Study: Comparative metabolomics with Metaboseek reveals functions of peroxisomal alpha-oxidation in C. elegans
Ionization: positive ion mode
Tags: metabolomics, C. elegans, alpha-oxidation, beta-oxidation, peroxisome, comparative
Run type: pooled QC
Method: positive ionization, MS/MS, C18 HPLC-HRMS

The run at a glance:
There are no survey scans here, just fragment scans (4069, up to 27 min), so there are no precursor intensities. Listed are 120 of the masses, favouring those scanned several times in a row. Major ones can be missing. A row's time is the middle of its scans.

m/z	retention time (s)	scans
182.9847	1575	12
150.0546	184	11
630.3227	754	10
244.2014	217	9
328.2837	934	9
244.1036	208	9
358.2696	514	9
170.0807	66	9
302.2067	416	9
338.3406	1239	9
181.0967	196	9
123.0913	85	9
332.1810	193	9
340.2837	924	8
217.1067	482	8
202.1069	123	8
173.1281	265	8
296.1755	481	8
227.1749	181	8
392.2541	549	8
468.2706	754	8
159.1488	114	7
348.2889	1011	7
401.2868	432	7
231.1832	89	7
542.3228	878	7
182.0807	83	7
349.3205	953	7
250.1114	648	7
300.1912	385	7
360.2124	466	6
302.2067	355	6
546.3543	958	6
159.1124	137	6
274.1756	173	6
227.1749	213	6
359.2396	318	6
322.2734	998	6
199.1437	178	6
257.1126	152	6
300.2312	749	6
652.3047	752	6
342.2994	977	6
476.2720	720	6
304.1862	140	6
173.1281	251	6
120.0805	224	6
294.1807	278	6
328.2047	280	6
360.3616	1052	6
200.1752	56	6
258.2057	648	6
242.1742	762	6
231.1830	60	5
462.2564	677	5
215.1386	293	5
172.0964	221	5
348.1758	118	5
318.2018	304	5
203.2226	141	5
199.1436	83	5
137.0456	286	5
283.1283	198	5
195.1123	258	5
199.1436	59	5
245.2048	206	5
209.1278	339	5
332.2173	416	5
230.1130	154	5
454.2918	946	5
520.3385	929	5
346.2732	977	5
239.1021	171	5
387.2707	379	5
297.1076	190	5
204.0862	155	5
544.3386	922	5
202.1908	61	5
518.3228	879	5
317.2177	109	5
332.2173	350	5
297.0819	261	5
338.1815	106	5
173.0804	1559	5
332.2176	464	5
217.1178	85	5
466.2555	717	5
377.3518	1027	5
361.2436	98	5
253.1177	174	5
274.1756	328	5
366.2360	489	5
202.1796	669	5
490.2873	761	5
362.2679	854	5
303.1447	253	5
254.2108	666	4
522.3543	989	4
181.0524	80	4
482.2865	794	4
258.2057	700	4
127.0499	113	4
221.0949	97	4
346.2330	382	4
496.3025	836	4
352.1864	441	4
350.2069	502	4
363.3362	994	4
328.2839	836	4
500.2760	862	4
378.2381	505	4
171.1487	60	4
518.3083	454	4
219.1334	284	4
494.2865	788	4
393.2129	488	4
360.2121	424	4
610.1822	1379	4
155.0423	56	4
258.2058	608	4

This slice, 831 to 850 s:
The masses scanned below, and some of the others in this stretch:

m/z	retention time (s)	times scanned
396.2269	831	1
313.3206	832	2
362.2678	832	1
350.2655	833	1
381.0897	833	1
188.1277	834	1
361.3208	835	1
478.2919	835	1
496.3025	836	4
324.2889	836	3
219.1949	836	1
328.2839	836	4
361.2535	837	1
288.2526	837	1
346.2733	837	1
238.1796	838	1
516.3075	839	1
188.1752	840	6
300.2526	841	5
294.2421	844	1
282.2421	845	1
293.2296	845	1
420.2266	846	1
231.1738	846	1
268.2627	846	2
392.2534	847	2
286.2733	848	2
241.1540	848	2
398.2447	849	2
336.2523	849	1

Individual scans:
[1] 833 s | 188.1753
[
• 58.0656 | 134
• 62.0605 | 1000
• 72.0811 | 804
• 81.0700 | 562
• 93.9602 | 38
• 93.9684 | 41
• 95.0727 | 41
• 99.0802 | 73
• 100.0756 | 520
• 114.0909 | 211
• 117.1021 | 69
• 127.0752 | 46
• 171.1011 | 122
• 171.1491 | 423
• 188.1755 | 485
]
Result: Ion C9H22N3O+, likely [M+H]+ of C9H21N3O; structure open.
Peak formulas, by exact mass:
188.1755 C9H22N3O+ (precursor)
171.1491 C9H19N2O+ (loss of NH3)
117.1021 C5H13N2O+ (loss of C4H9N)
114.0909 C6H12NO+ (loss of C3H10N2)
100.0756 C5H10NO+ (loss of C4H12N2)
99.0802 C6H11O+ (loss of C3H11N3)
81.0700 C6H9+
72.0811 C4H10N+
62.0605 C2H8NO+
58.0656 C3H8N+
Ranked candidates for C9H21N3O [M+H]+:
N1-Acetylspermidine, CC(=O)NCCCNCCCCN (0.11)
5-amino-N-(4-aminobutyl)pentanamide, NCCCCNC(=O)CCCCN (0.11)
none of these (0.78)

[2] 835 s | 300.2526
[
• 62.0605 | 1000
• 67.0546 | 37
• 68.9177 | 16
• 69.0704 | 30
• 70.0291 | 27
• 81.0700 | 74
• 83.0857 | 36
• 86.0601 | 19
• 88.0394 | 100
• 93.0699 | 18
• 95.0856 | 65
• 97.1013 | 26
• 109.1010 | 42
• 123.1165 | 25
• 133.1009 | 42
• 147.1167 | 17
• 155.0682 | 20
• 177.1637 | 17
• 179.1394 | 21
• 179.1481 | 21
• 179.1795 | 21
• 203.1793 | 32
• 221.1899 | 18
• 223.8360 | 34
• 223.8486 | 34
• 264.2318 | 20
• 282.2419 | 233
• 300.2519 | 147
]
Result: A weak lead: NAE 15:1;O, C17H33NO3, [M+H]+.
Peak formulas, by exact mass:
300.2519 C17H34NO3+ (precursor)
282.2419 C17H32NO2+ (loss of H2O)
133.1009 C10H13+
109.1010 C8H13+
95.0856 C7H11+
88.0394 C3H6NO2+
81.0700 C6H9+
62.0605 C2H8NO+

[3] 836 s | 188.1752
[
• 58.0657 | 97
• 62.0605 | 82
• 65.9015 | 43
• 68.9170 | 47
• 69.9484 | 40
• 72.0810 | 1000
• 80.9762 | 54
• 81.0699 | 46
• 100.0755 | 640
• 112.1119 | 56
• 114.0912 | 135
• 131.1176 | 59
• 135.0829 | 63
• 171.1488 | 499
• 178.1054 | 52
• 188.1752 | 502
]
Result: Likely N8-Acetylspermidine, CC(=O)NCCCCNCCCN or a close isomer (C9H21N3O, [M+H]+).
Peak formulas, by exact mass:
188.1752 C9H22N3O+ (precursor)
171.1488 C9H19N2O+ (loss of NH3)
131.1176 C6H15N2O+ (loss of C3H7N)
114.0912 C6H12NO+ (loss of C3H10N2)
112.1119 C7H14N+ (loss of C2H8N2O)
100.0755 C5H10NO+ (loss of C4H12N2)
81.0699 C6H9+
72.0810 C4H10N+
62.0605 C2H8NO+
58.0657 C3H8N+

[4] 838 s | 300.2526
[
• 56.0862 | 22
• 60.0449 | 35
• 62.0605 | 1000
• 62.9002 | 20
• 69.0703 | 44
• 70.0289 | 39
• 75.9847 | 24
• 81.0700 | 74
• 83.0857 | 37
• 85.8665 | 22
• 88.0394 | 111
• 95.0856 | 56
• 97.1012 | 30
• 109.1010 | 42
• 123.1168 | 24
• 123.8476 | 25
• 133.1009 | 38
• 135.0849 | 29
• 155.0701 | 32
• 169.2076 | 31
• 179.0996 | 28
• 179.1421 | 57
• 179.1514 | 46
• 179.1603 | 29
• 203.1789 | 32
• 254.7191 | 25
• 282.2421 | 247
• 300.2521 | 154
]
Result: A weak lead: NAE 15:1;O, C17H33NO3, [M+H]+.
Peak formulas, by exact mass:
300.2521 C17H34NO3+ (precursor)
282.2421 C17H32NO2+ (loss of H2O)
109.1010 C8H13+
95.0856 C7H11+
88.0394 C3H6NO2+
81.0700 C6H9+
69.0703 C5H9+
62.0605 C2H8NO+

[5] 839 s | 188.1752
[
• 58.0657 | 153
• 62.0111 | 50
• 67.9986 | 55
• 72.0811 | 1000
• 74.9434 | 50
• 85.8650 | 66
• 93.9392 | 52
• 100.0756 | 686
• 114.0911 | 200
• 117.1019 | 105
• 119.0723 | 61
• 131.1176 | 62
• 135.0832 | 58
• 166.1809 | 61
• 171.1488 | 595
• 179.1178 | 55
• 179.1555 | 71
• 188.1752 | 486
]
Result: Likely N8-Acetylspermidine, CC(=O)NCCCCNCCCN or a close isomer (C9H21N3O, [M+H]+). Likely class: Carboximidic acids and derivatives.
Peak formulas, by exact mass:
188.1752 C9H22N3O+ (precursor)
171.1488 C9H19N2O+ (loss of NH3)
131.1176 C6H15N2O+ (loss of C3H7N)
117.1019 C5H13N2O+ (loss of C4H9N)
114.0911 C6H12NO+ (loss of C3H10N2)
100.0756 C5H10NO+ (loss of C4H12N2)
72.0811 C4H10N+
58.0657 C3H8N+

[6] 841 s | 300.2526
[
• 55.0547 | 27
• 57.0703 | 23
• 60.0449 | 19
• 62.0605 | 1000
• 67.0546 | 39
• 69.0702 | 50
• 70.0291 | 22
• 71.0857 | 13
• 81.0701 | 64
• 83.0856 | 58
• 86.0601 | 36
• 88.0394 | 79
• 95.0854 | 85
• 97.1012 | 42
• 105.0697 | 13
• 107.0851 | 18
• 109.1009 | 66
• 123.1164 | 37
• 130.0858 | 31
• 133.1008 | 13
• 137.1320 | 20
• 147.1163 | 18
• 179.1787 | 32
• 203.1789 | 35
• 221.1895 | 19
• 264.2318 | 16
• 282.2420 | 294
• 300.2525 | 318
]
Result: A weak lead: NAE 15:1;O, C17H33NO3, [M+H]+.
Peak formulas, by exact mass:
300.2525 C17H34NO3+ (precursor)
282.2420 C17H32NO2+ (loss of H2O)
109.1009 C8H13+
97.1012 C7H13+
95.0854 C7H11+
88.0394 C3H6NO2+
83.0856 C6H11+
81.0701 C6H9+
69.0702 C5H9+
62.0605 C2H8NO+

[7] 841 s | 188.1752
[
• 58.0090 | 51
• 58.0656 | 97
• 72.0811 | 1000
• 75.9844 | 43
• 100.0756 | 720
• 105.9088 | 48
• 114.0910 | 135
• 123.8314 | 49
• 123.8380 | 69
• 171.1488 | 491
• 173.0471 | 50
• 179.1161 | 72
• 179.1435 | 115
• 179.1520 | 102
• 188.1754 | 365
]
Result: Tentatively N1-Acetylspermidine, CC(=O)NCCCNCCCCN (C9H21N3O, [M+H]+). Likely class: Carboximidic acids and derivatives.
Peak formulas, by exact mass:
188.1754 C9H22N3O+ (precursor)
171.1488 C9H19N2O+ (loss of NH3)
114.0910 C6H12NO+ (loss of C3H10N2)
100.0756 C5H10NO+ (loss of C4H12N2)
72.0811 C4H10N+
58.0656 C3H8N+
Ranked candidates for C9H21N3O [M+H]+:
N1-Acetylspermidine, CC(=O)NCCCNCCCCN (0.52)
none of these (0.48)

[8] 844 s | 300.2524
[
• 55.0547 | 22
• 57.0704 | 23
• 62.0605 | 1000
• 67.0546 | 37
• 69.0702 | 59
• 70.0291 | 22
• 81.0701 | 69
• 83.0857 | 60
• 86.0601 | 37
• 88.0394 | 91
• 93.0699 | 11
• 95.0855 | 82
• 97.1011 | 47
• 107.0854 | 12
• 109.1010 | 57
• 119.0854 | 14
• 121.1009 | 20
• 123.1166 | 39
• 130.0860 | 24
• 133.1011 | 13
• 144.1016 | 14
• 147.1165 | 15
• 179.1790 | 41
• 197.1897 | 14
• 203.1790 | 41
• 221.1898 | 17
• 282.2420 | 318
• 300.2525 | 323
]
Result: A weak lead: NAE 15:1;O, C17H33NO3, [M+H]+.
Peak formulas, by exact mass:
300.2525 C17H34NO3+ (precursor)
282.2420 C17H32NO2+ (loss of H2O)
203.1790 C15H23+
179.1790 C13H23+
109.1010 C8H13+
97.1011 C7H13+
95.0855 C7H11+
88.0394 C3H6NO2+
83.0857 C6H11+
81.0701 C6H9+
69.0702 C5H9+
62.0605 C2H8NO+

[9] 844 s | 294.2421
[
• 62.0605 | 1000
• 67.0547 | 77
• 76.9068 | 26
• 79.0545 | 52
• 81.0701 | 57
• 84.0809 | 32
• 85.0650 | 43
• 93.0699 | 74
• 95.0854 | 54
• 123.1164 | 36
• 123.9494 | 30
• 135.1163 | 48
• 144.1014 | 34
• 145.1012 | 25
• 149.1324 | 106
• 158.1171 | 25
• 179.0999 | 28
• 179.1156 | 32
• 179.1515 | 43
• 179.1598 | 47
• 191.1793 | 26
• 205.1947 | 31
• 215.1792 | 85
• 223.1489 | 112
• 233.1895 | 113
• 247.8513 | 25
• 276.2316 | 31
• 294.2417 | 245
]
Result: [M+H]+ of NAE 16:3, C18H31NO2 (rule-based lipid annotation). Double-bond position and branching are not determined.
Peak formulas, by exact mass:
294.2417 C18H32NO2+ (precursor)
233.1895 C16H25O+ (loss of C2H7NO)
215.1792 C16H23+
149.1324 C11H17+
135.1163 C10H15+
95.0854 C7H11+
93.0699 C7H9+
85.0650 C5H9O+
81.0701 C6H9+
79.0545 C6H7+
67.0547 C5H7+
62.0605 C2H8NO+

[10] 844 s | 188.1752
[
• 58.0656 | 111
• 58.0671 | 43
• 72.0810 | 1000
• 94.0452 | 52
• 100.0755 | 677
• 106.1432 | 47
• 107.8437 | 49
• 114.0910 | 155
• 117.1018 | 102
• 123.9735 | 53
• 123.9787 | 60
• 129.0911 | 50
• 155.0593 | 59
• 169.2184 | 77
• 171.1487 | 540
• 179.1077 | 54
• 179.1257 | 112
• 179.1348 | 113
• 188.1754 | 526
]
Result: Tentatively N1-Acetylspermidine, CC(=O)NCCCNCCCCN (C9H21N3O, [M+H]+). Likely class: Carboximidic acids and derivatives.
Peak formulas, by exact mass:
188.1754 C9H22N3O+ (precursor)
171.1487 C9H19N2O+ (loss of NH3)
117.1018 C5H13N2O+ (loss of C4H9N)
114.0910 C6H12NO+ (loss of C3H10N2)
100.0755 C5H10NO+ (loss of C4H12N2)
72.0810 C4H10N+
58.0656 C3H8N+
Ranked candidates for C9H21N3O [M+H]+:
N1-Acetylspermidine, CC(=O)NCCCNCCCCN (0.51)
none of these (0.49)

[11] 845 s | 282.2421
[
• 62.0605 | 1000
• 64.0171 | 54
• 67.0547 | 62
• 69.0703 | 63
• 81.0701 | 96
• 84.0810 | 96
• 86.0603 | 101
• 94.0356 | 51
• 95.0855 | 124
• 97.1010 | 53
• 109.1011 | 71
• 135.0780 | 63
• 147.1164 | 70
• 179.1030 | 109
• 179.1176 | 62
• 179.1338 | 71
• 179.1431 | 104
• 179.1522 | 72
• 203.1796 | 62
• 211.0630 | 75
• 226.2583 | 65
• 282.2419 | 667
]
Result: Fragments are those of a N-acylethanolamine. Mass fits NAE 15:2, C17H31NO2, as [M+H]+. Double-bond position and branching are not determined.
Peak formulas, by exact mass:
282.2419 C17H32NO2+ (precursor)
203.1796 C15H23+
179.1431 C12H19O+
147.1164 C11H15+
109.1011 C8H13+
97.1010 C7H13+
95.0855 C7H11+
86.0603 C4H8NO+
84.0810 C5H10N+
81.0701 C6H9+
69.0703 C5H9+
67.0547 C5H7+
64.0171 C4H2N+
62.0605 C2H8NO+

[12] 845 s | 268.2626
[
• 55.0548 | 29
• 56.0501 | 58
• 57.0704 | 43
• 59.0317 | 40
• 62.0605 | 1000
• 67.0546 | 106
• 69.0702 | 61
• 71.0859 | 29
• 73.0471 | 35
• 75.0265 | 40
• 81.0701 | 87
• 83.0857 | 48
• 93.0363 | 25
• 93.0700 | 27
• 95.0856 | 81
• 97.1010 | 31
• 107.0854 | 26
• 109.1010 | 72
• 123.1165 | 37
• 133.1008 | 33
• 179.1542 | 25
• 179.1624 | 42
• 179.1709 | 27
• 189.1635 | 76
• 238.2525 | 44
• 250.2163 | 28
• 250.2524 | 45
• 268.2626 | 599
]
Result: Ion C17H34NO+, likely [M+H]+ of C17H33NO; structure open.
Peak formulas, by exact mass:
268.2626 C17H34NO+ (precursor)
250.2524 C17H32N+ (loss of H2O)
238.2525 C16H32N+ (loss of CH2O)
109.1010 C8H13+
95.0856 C7H11+
83.0857 C6H11+
81.0701 C6H9+
69.0702 C5H9+
67.0546 C5H7+
62.0605 C2H8NO+
57.0704 C4H9+
56.0501 C3H6N+

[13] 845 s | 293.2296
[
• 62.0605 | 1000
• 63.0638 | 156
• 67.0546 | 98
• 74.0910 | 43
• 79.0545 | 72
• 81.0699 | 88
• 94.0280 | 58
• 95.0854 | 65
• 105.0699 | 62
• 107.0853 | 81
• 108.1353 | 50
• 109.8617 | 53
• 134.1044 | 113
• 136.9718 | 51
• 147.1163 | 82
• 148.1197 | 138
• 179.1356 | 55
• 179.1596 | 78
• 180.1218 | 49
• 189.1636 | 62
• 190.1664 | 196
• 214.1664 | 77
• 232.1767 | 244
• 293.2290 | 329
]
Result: The ion is C18H30NO2+. The selected precursor is its M+1 isotope peak.

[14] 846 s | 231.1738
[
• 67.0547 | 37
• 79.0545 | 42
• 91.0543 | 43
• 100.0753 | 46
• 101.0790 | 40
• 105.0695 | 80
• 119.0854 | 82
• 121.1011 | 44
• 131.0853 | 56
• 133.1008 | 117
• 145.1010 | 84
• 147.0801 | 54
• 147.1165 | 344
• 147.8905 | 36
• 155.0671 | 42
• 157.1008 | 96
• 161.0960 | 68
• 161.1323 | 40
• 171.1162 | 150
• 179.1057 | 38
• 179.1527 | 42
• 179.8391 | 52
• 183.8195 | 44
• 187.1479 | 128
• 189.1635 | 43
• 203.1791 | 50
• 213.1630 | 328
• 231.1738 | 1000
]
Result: The ion is C16H23O+.
Peak formulas, by exact mass:
231.1738 C16H23O+ (precursor)
213.1630 C16H21+ (loss of H2O)
203.1791 C15H23+ (loss of CO)
189.1635 C14H21+ (loss of C2H2O)
187.1479 C14H19+ (loss of C2H4O)
171.1162 C13H15+ (loss of C3H8O)
161.1323 C12H17+ (loss of C4H6O)
161.0960 C11H13O+ (loss of C5H10)
157.1008 C12H13+ (loss of C4H10O)
147.1165 C11H15+ (loss of C5H8O)
147.0801 C10H11O+ (loss of C6H12)
145.1010 C11H13+ (loss of C5H10O)
133.1008 C10H13+ (loss of C6H10O)
131.0853 C10H11+
121.1011 C9H13+
119.0854 C9H11+
105.0695 C8H9+
91.0543 C7H7+
79.0545 C6H7+
67.0547 C5H7+

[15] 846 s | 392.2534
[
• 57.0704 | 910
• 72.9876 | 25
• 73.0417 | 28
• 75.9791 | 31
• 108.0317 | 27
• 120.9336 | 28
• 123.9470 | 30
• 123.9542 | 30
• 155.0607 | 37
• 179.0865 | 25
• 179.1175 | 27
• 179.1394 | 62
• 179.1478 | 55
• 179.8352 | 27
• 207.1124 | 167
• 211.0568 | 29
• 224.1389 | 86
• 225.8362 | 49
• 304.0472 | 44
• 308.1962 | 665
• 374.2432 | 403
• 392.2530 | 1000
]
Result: Ion C21H34N3O4+, likely [M+H]+ of C21H33N3O4; structure open.
Peak formulas, by exact mass:
392.2530 C21H34N3O4+ (precursor)
374.2432 C21H32N3O3+ (loss of H2O)
308.1962 C16H26N3O3+ (loss of C5H8O)
224.1389 C11H18N3O2+
207.1124 C11H15N2O2+
179.1394 C7H19N2O3+
155.0607 C10H7N2+
57.0704 C4H9+
Ranked candidates for C21H33N3O4 [M+H]+:
CC(C)(C)C(=O)Nc1cc(NC(=O)C(C)(C)C)c(O)c(NC(=O)C(C)(C)C)c1 (in silico) (0.19)
none of these (0.81)

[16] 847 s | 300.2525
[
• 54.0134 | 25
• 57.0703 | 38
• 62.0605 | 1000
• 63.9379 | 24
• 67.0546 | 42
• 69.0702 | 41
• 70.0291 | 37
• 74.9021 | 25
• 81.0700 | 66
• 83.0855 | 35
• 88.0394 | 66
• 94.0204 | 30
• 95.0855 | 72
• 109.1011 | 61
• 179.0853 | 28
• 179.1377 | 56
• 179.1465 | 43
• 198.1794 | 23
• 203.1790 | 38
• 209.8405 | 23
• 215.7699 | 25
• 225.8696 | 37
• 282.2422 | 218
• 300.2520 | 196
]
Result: A weak lead: NAE 15:1;O, C17H33NO3, [M+H]+.
Peak formulas, by exact mass:
300.2520 C17H34NO3+ (precursor)
282.2422 C17H32NO2+ (loss of H2O)
109.1011 C8H13+
95.0855 C7H11+
88.0394 C3H6NO2+
81.0700 C6H9+
69.0702 C5H9+
67.0546 C5H7+
62.0605 C2H8NO+

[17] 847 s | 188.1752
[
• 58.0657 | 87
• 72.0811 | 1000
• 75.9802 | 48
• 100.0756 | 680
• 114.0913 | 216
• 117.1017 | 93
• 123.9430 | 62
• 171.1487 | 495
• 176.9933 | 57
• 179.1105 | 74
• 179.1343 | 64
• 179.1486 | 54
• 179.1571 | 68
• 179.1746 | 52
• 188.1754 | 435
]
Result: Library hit: N1-Acetylspermidine; C9H21N3O; [M+H]+; CC(=O)NCCCNCCCCN. No standard was run, so an isomer is possible. Belongs to Organic acids and derivatives > Carboximidic acids and derivatives.
Peak formulas, by exact mass:
188.1754 C9H22N3O+ (precursor)
171.1487 C9H19N2O+ (loss of NH3)
117.1017 C5H13N2O+ (loss of C4H9N)
114.0913 C6H12NO+ (loss of C3H10N2)
100.0756 C5H10NO+ (loss of C4H12N2)
72.0811 C4H10N+
58.0657 C3H8N+

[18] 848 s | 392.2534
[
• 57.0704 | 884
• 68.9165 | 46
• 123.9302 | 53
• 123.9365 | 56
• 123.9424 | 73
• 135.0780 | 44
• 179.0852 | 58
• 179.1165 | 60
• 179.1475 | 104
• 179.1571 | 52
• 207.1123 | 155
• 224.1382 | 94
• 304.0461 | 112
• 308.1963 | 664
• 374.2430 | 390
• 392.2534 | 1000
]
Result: Ion C21H34N3O4+, likely [M+H]+ of C21H33N3O4; structure open.
Peak formulas, by exact mass:
392.2534 C21H34N3O4+ (precursor)
374.2430 C21H32N3O3+ (loss of H2O)
308.1963 C16H26N3O3+ (loss of C5H8O)
224.1382 C11H18N3O2+
207.1123 C11H15N2O2+
179.0852 C14H11+
57.0704 C4H9+
Ranked candidates for C21H33N3O4 [M+H]+:
CC(C)(C)C(=O)Nc1cc(NC(=O)C(C)(C)C)c(O)c(NC(=O)C(C)(C)C)c1 (in silico) (0.19)
none of these (0.81)

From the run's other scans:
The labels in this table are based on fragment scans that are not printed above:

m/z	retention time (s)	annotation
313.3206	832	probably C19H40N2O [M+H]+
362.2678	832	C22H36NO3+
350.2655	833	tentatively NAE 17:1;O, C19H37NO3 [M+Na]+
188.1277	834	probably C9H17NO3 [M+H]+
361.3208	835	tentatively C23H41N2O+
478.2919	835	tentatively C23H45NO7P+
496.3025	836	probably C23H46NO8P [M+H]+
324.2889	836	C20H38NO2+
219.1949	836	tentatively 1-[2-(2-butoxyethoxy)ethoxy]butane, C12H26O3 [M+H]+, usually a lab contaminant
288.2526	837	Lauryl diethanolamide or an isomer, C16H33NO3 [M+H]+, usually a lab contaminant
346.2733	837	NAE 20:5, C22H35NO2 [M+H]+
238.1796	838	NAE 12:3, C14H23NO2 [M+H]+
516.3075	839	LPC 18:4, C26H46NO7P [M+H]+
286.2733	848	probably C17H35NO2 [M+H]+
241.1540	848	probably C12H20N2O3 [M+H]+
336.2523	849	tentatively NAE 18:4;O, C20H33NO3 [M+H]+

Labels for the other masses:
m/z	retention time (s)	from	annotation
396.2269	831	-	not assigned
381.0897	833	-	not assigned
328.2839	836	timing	probably [M+H]+ of the molecule that gives 350.2655 (tentatively NAE 17:1;O)
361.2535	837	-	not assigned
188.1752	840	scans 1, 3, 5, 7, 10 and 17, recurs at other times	likely N8-Acetylspermidine or an isomer, C9H21N3O [M+H]+ (perhaps background, or a peak's tail)
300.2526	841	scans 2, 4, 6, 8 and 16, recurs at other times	tentatively NAE 15:1;O, C17H33NO3 [M+H]+ (perhaps background, or a peak's tail)
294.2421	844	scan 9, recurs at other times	NAE 16:3, C18H31NO2 [M+H]+ (perhaps background, or a peak's tail)
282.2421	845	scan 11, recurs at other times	NAE 15:2, C17H31NO2 [M+H]+ (perhaps background, or a peak's tail)
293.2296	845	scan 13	perhaps an isotope peak of C18H30NO2+
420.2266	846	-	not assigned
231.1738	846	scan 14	C16H23O+
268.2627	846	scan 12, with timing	probably [M+H-H2O]+ of the molecule that gives 286.2733 (C17H35NO2)
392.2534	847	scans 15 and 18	probably C21H33N3O4 [M+H]+
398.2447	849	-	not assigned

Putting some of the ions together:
- At 833 s, 2 masses probably come from one molecule, tentatively NAE 17:1;O (C19H37NO3): 350.2655 [M+Na]+ and 328.2839 [M+H]+.
- At 848 s, 2 masses probably come from one molecule, C17H35NO2: 286.2733 [M+H]+ and 268.2627 [M+H-H2O]+.